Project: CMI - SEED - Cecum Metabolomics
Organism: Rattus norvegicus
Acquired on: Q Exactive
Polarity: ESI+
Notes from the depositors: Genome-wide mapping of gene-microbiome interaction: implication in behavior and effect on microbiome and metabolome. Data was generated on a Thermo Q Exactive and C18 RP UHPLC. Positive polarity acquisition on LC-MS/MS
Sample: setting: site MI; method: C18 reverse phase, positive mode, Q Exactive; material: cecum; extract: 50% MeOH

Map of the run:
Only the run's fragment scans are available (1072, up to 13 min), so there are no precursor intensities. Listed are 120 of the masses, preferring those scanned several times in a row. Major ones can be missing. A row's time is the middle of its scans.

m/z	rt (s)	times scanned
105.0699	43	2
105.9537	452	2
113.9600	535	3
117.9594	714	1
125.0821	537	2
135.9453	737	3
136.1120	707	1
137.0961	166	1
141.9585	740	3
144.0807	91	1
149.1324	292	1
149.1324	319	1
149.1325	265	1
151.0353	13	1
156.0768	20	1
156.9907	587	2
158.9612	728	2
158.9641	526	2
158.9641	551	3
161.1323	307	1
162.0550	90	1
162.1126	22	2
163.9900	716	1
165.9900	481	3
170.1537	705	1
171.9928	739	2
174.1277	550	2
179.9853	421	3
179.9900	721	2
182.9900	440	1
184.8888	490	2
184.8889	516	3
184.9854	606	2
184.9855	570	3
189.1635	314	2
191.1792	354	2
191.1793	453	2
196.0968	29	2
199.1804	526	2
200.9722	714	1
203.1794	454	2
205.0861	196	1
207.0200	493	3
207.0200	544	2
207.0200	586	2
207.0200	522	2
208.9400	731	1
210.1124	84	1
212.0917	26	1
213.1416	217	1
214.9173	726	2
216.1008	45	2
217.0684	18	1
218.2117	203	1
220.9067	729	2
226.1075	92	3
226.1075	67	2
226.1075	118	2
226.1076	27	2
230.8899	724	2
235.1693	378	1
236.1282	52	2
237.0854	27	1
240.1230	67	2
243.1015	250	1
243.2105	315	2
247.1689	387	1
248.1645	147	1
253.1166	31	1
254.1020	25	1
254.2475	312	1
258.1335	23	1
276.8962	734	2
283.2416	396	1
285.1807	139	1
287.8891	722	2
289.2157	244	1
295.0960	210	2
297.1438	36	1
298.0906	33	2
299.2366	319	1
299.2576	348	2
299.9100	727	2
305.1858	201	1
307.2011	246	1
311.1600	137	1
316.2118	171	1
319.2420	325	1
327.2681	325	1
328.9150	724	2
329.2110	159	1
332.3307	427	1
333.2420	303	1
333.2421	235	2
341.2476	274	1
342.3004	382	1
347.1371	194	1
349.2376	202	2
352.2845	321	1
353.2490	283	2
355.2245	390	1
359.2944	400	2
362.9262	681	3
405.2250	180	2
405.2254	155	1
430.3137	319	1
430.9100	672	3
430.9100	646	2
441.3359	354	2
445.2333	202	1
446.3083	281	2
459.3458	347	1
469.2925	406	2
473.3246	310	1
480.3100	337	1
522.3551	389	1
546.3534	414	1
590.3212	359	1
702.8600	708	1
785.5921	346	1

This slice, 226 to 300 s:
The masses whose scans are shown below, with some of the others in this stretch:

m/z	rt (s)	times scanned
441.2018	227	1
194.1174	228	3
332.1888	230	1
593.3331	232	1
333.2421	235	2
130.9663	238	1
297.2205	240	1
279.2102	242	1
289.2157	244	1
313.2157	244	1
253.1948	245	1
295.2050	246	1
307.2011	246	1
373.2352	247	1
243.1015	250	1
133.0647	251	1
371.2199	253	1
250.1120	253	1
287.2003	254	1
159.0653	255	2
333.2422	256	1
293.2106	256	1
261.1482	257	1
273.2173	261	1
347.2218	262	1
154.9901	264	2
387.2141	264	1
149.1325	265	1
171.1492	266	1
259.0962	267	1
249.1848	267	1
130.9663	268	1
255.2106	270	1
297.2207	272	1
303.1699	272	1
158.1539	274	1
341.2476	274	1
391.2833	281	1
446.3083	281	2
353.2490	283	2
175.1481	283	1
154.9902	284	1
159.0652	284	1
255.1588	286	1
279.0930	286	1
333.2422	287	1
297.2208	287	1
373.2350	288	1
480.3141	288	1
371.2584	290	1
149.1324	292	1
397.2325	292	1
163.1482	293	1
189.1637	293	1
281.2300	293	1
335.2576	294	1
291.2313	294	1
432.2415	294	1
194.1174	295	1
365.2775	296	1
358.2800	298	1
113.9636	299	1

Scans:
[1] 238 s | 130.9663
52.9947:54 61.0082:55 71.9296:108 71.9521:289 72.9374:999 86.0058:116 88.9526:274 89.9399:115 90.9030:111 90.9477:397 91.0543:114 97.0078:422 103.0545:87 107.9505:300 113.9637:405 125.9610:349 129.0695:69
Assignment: Likely inorganic or metal-containing ion.

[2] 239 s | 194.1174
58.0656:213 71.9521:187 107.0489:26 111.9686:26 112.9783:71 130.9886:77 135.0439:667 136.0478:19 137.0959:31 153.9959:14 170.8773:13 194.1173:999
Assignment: C11H16NO2+; most likely C11H16NO2 as [M]+. No structure assigned.
Chance of each structure for C11H16NO2 [M]+:
(4-carboxyphenyl)methyl-trimethylazanium, C[N+](C)(C)Cc1ccc(C(=O)O)cc1, p=0.48
(3-carboxyphenyl)methyl-trimethylazanium, C[N+](C)(C)Cc1cccc(C(=O)O)c1, p=0.03
something else, p=0.49
Peak formulas, by exact mass:
m/z 58.0656 C3H8N+
m/z 135.0439 C8H7O2+
m/z 137.0959 C9H13O+
m/z 194.1173 C11H16NO2+ (precursor)

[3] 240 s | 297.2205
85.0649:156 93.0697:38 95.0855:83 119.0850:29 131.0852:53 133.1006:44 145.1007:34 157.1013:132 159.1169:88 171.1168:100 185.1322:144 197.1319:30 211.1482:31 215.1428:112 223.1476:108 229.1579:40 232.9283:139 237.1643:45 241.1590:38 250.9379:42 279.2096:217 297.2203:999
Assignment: The ion is C21H29O+. Likely class: Steroids and steroid derivatives. May be an in-source fragment.
Peak formulas, by exact mass:
m/z 85.0649 C5H9O+
m/z 93.0697 C7H9+
m/z 95.0855 C7H11+
m/z 119.0850 C9H11+
m/z 131.0852 C10H11+
m/z 133.1006 C10H13+
m/z 145.1007 C11H13+
m/z 157.1013 C12H13+
m/z 159.1169 C12H15+
m/z 171.1168 C13H15+
m/z 185.1322 C14H17+
m/z 197.1319 C15H17+
m/z 211.1482 C16H19+
m/z 215.1428 C15H19O+
m/z 223.1476 C17H19+
m/z 229.1579 C16H21O+
m/z 237.1643 C18H21+
m/z 241.1590 C17H21O+
m/z 297.2203 C21H29O+ (precursor)

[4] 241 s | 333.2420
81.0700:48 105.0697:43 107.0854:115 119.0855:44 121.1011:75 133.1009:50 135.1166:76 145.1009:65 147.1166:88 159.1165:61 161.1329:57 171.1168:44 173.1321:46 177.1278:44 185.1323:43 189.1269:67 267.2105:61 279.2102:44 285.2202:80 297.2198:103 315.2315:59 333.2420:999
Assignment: Tentatively Alfaxalone, CC(=O)C1CCC2C3CCC4CC(O)CCC4(C)C3C(=O)CC12C or a related isomer (C21H32O3, [M+H]+). Likely class: Steroids and steroid derivatives.
Chance of each structure for C21H32O3 [M+H]+:
Alfaxalone, CC(=O)C1CCC2C3CCC4CC(O)CCC4(C)C3C(=O)CC12C, p=0.47
CC(=O)C1CCC2C3CCC4CC(O)CCC4(C)C3C3OC3C12C, p=0.06
something else, p=0.47
Peak formulas, by exact mass:
m/z 81.0700 C6H9+
m/z 105.0697 C8H9+
m/z 107.0854 C8H11+
m/z 119.0855 C9H11+
m/z 121.1011 C9H13+
m/z 133.1009 C10H13+
m/z 135.1166 C10H15+
m/z 145.1009 C11H13+
m/z 147.1166 C11H15+
m/z 159.1165 C12H15+
m/z 161.1329 C12H17+
m/z 171.1168 C13H15+
m/z 173.1321 C13H17+
m/z 177.1278 C12H17O+
m/z 185.1323 C14H17+
m/z 189.1269 C13H17O+
m/z 267.2105 C20H27+
m/z 279.2102 C21H27+
m/z 315.2315 C21H31O2+
m/z 333.2420 C21H33O3+ (precursor)

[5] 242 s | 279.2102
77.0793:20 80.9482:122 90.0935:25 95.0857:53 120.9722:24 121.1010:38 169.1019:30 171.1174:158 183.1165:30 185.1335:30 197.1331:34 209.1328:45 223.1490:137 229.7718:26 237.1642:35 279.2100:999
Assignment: Best ion formula, uncertain: C21H27+.
Peak formulas, by exact mass:
m/z 95.0857 C7H11+
m/z 121.1010 C9H13+
m/z 169.1019 C13H13+
m/z 171.1174 C13H15+
m/z 183.1165 C14H15+
m/z 197.1331 C15H17+
m/z 209.1328 C16H17+
m/z 223.1490 C17H19+
m/z 237.1642 C18H21+
m/z 279.2100 C21H27+ (precursor)

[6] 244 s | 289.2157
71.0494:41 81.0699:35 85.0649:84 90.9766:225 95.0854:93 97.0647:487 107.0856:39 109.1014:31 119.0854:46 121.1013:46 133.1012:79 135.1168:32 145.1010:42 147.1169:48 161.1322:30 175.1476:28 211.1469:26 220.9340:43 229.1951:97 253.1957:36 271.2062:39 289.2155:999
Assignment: C19H29O2+; most likely C19H28O2 as [M+H]+. No structure assigned. Likely class: Steroids and steroid derivatives.
Chance of each structure for C19H28O2 [M+H]+:
CC(=O)C1(C)CCC2C(CCC3=CC(=O)CCC32C)C1C, p=0.11
17beta-hydroxy-5-androsten-3-one, CC12CCC(=O)CC1=CCC1C2CCC2(C)C(O)CCC12, p=0.07
Benorterone, CC12CCC(=O)C=C1CC1C2CCC2(C)C1CCC2(C)O, p=0.04
something else, p=0.78
Peak formulas, by exact mass:
m/z 71.0494 C4H7O+
m/z 81.0699 C6H9+
m/z 85.0649 C5H9O+
m/z 95.0854 C7H11+
m/z 97.0647 C6H9O+
m/z 107.0856 C8H11+
m/z 109.1014 C8H13+
m/z 119.0854 C9H11+
m/z 121.1013 C9H13+
m/z 133.1012 C10H13+
m/z 135.1168 C10H15+
m/z 145.1010 C11H13+
m/z 147.1169 C11H15+
m/z 161.1322 C12H17+
m/z 175.1476 C13H19+
m/z 229.1951 C17H25+
m/z 253.1957 C19H25+
m/z 271.2062 C19H27O+
m/z 289.2155 C19H29O2+ (precursor)

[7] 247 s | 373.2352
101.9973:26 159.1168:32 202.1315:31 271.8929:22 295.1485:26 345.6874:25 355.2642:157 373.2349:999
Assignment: Best ion formula, uncertain: C21H34NaO4+. A better scan would help confirm this.

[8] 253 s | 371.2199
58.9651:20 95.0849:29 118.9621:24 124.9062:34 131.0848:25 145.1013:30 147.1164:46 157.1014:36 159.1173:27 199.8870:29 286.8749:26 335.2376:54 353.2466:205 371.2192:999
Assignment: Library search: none. No confident formula. Low-mass fragments fit 159.1173 C12H15+, 157.1014 C12H13+, 147.1164 C11H15+, 145.1013 C11H13+.

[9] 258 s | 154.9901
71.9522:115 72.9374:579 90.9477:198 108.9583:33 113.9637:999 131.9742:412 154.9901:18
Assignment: Likely inorganic or metal-containing ion.

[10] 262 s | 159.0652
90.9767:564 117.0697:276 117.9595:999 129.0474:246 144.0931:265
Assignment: Likely inorganic or metal-containing ion. A better scan would help confirm this.

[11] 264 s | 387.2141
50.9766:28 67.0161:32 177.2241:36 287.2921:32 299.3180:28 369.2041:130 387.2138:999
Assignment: Best ion formula, uncertain: C21H32NaO5+.
Peak formulas, by exact mass:
m/z 67.0161 C2H4NaO+
m/z 369.2041 C21H30NaO4+
m/z 387.2138 C21H32NaO5+ (precursor)

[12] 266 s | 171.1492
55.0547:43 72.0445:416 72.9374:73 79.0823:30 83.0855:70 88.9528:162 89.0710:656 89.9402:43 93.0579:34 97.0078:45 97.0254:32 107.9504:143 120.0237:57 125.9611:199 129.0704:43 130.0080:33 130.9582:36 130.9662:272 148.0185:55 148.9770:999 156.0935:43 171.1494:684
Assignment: Best ion formula, uncertain: C9H19N2O+.

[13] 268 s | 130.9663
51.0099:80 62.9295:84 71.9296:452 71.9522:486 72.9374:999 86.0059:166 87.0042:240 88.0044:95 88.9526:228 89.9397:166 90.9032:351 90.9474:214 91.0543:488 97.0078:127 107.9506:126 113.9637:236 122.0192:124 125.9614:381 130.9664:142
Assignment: Likely inorganic or metal-containing ion.

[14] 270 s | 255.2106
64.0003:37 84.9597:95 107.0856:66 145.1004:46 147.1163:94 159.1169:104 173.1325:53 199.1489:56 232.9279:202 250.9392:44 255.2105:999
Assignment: The ion is C19H27+.
Chance of each structure:
Androsterone, CC12CCC3C(CCC4CC(O)CCC43C)C1CCC2=O as [M+H-2H2O]+, p=0.27
CC12C=CCC1C1C(O)CC3CC(O)CCC3(C)C1CC2 as [M+H-2H2O]+, p=0.16
CC12CCCCC1=CC=C1C2=CCC2(C)CCCC12 as [M+H]+, p=0.04
Cetadiol, CC12CCC3C(CC=C4CC(O)CCC43C)C1CC(O)C2 as [M+H-2H2O]+, p=0.03
something else, p=0.50
Peak formulas, by exact mass:
m/z 107.0856 C8H11+
m/z 145.1004 C11H13+
m/z 147.1163 C11H15+
m/z 159.1169 C12H15+
m/z 173.1325 C13H17+
m/z 199.1489 C15H19+
m/z 255.2105 C19H27+ (precursor)

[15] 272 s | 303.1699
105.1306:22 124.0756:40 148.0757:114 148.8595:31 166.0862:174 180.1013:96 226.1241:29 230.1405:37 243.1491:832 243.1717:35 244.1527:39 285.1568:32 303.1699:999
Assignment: Tentatively CCC1=C(C)C(=O)NC1=Cc1[nH]c(C)c(CCC(=O)O)c1C or a related isomer (C17H22N2O3, [M+H]+). Likely class: Tetrapyrroles and derivatives.
Chance of each structure for C17H22N2O3 [M+H]+:
CCC1=C(C)C(=O)NC1=Cc1[nH]c(C)c(CCC(=O)O)c1C, p=0.29
CCC1=C(CC)C(=Cc2[nH]cc(CCC(=O)O)c2C)NC1=O, p=0.05
CCC1=C(C)C(=O)NC1=Cc1cc(C)c(CCCC(=O)O)[nH]1, p=0.04
something else, p=0.62
Peak formulas, by exact mass:
m/z 124.0756 C7H10NO+
m/z 148.0757 C9H10NO+
m/z 166.0862 C9H12NO2+
m/z 180.1013 C10H14NO2+
m/z 243.1491 C15H19N2O+
m/z 303.1699 C17H23N2O3+ (precursor)

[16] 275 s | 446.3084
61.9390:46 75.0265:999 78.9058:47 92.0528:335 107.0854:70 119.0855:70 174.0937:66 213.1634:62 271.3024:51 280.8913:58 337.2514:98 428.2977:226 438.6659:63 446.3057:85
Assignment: Best ion formula, uncertain: C27H44NO2S+.
Chance of each structure for C27H45NO3S [M+H-H2O]+:
CSCCNC(=O)CCC(C)C1CCC2C3C(=O)CC4CC(O)CCC4(C)C3CCC12C (in silico), p=0.14
something else, p=0.86
Peak formulas, by exact mass:
m/z 75.0265 C3H7S+
m/z 92.0528 C3H10NS+
m/z 107.0854 C8H11+
m/z 119.0855 C9H11+
m/z 213.1634 C16H21+
m/z 428.2977 C27H42NOS+
m/z 446.3057 C27H44NO2S+ (precursor)

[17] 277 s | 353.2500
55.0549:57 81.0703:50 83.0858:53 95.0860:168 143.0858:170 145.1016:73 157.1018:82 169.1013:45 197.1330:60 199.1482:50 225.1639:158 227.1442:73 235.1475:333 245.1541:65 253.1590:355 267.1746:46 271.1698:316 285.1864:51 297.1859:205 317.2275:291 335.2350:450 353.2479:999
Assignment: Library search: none. No confident formula. Losses from the precursor: C5H8 to 285.1864. Low-mass fragments fit 145.1016 C11H13+, 143.0858 C11H11+, 95.0860 C7H11+, 83.0858 C6H11+, 81.0703 C6H9+.

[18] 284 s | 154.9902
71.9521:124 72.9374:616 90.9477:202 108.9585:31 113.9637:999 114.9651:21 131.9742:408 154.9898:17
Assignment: Likely inorganic or metal-containing ion.

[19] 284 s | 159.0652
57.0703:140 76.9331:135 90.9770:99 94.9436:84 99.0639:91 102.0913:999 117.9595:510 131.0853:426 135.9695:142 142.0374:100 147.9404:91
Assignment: Likely inorganic or metal-containing ion. A better scan would help confirm this.

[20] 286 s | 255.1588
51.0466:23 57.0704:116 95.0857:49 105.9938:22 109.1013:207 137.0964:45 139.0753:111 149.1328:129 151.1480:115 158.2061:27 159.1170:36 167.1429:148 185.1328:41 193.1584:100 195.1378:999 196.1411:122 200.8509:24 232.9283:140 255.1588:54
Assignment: C14H23O4+; most likely C14H22O4 as [M+H]+. No structure assigned.
Peak formulas, by exact mass:
m/z 57.0704 C4H9+
m/z 95.0857 C7H11+
m/z 109.1013 C8H13+
m/z 137.0964 C9H13O+
m/z 139.0753 C8H11O2+
m/z 149.1328 C11H17+
m/z 151.1480 C11H19+
m/z 167.1429 C11H19O+
m/z 193.1584 C13H21O+
m/z 195.1378 C12H19O2+
m/z 255.1588 C14H23O4+ (precursor)

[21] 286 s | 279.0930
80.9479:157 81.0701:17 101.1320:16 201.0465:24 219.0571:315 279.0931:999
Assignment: Best ion formula, uncertain: C18H16OP+.

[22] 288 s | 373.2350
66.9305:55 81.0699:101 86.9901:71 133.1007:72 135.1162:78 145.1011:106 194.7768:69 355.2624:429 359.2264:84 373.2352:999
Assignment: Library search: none. No confident formula. Low-mass fragments fit 145.1011 C11H13+, 133.1007 C10H13+, 81.0699 C6H9+.

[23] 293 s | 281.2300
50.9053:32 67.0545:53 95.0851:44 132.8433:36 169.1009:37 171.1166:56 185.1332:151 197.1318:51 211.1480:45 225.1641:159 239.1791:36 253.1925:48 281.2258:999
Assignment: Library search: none. No confident formula. Low-mass fragments fit 95.0851 C7H11+, 67.0545 C5H7+.

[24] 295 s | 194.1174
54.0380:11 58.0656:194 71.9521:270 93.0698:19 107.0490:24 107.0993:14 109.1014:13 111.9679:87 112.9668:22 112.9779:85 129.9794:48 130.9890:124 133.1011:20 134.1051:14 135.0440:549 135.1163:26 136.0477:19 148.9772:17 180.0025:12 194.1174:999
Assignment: C11H16NO2+; most likely C11H16NO2 as [M]+. No structure assigned.
Chance of each structure for C11H16NO2 [M]+:
(4-carboxyphenyl)methyl-trimethylazanium, C[N+](C)(C)Cc1ccc(C(=O)O)cc1, p=0.48
(3-carboxyphenyl)methyl-trimethylazanium, C[N+](C)(C)Cc1cccc(C(=O)O)c1, p=0.03
something else, p=0.49
Peak formulas, by exact mass:
m/z 58.0656 C3H8N+
m/z 107.0490 C7H7O+
m/z 135.0440 C8H7O2+
m/z 135.1163 C10H15+
m/z 194.1174 C11H16NO2+ (precursor)

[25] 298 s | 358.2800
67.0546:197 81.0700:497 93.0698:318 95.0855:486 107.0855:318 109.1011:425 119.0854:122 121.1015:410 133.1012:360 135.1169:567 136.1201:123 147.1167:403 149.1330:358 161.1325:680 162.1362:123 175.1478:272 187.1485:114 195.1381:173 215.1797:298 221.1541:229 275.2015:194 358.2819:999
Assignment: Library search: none. No confident formula. Low-mass fragments fit 149.1330 C11H17+, 147.1167 C11H15+, 135.1169 C10H15+, 133.1012 C10H13+, 121.1015 C9H13+, 119.0854 C9H11+, 109.1011 C8H13+, 107.0855 C8H11+, 95.0855 C7H11+, 93.0698 C7H9+, 81.0700 C6H9+, 67.0546 C5H7+.

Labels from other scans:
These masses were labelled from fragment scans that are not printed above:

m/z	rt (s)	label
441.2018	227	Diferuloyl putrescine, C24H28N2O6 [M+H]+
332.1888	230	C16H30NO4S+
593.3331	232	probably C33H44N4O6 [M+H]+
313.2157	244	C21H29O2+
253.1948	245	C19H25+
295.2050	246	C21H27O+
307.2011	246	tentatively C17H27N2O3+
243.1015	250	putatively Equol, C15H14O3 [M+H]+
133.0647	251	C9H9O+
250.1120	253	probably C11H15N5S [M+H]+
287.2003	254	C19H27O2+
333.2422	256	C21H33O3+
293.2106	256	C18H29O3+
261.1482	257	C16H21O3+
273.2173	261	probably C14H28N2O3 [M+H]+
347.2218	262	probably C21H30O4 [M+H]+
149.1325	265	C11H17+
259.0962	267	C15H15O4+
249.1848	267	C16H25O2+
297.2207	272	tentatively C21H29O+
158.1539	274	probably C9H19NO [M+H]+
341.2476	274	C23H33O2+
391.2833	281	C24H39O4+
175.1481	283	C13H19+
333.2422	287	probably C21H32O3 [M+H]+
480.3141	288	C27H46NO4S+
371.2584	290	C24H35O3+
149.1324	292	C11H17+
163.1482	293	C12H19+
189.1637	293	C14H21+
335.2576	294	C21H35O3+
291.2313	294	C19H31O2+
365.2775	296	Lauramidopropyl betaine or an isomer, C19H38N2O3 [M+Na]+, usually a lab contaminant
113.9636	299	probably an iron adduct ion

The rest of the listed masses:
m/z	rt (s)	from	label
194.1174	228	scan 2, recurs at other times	probably C11H16NO2 [M]+ (perhaps background, or a peak's tail)
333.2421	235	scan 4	tentatively Alfaxalone or an isomer, C21H32O3 [M+H]+
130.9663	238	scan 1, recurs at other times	probably an inorganic or metal-containing ion (perhaps background, or a peak's tail)
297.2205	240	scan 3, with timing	probably [M+H-2H2O]+ of the molecule that gives 333.2421 (tentatively Alfaxalone or an isomer)
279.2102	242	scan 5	tentatively C21H27+
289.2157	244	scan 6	probably C19H28O2 [M+H]+
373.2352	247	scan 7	tentatively C21H34NaO4+
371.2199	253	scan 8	unknown
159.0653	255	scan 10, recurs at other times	probably an inorganic or metal-containing ion (perhaps background, or a peak's tail)
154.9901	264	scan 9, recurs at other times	probably an inorganic or metal-containing ion (perhaps background, or a peak's tail)
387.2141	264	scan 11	tentatively C21H32NaO5+
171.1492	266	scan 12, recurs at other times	tentatively C9H19N2O+ (perhaps background, or a peak's tail)
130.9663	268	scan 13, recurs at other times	probably an inorganic or metal-containing ion (perhaps background, or a peak's tail)
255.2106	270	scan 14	C19H27+
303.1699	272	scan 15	tentatively CCC1=C(C)C(=O)NC1=Cc1[nH]c(C)c(CCC(=O)O)c1C or an isomer, C17H22N2O3 [M+H]+
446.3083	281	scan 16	tentatively C27H44NO2S+
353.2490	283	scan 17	unknown
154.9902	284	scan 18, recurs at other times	probably an inorganic or metal-containing ion (perhaps background, or a peak's tail)
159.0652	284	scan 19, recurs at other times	probably an inorganic or metal-containing ion (perhaps background, or a peak's tail)
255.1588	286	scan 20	probably C14H22O4 [M+H]+
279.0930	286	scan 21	tentatively C18H16OP+
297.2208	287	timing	probably [M+H-2H2O]+ of the molecule that gives 333.2422 (C21H32O3)
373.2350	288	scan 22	unknown
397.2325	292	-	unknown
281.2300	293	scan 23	unknown
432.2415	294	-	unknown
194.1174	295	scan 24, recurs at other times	probably C11H16NO2 [M]+ (perhaps background, or a peak's tail)
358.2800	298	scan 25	unknown

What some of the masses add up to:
- At 235 s, 2 masses probably come from one molecule, tentatively Alfaxalone or an isomer (C21H32O3): 333.2421 [M+H]+ and 297.2205 [M+H-2H2O]+.
- At 287 s, 2 masses probably come from one molecule, C21H32O3: 333.2422 [M+H]+ and 297.2208 [M+H-2H2O]+.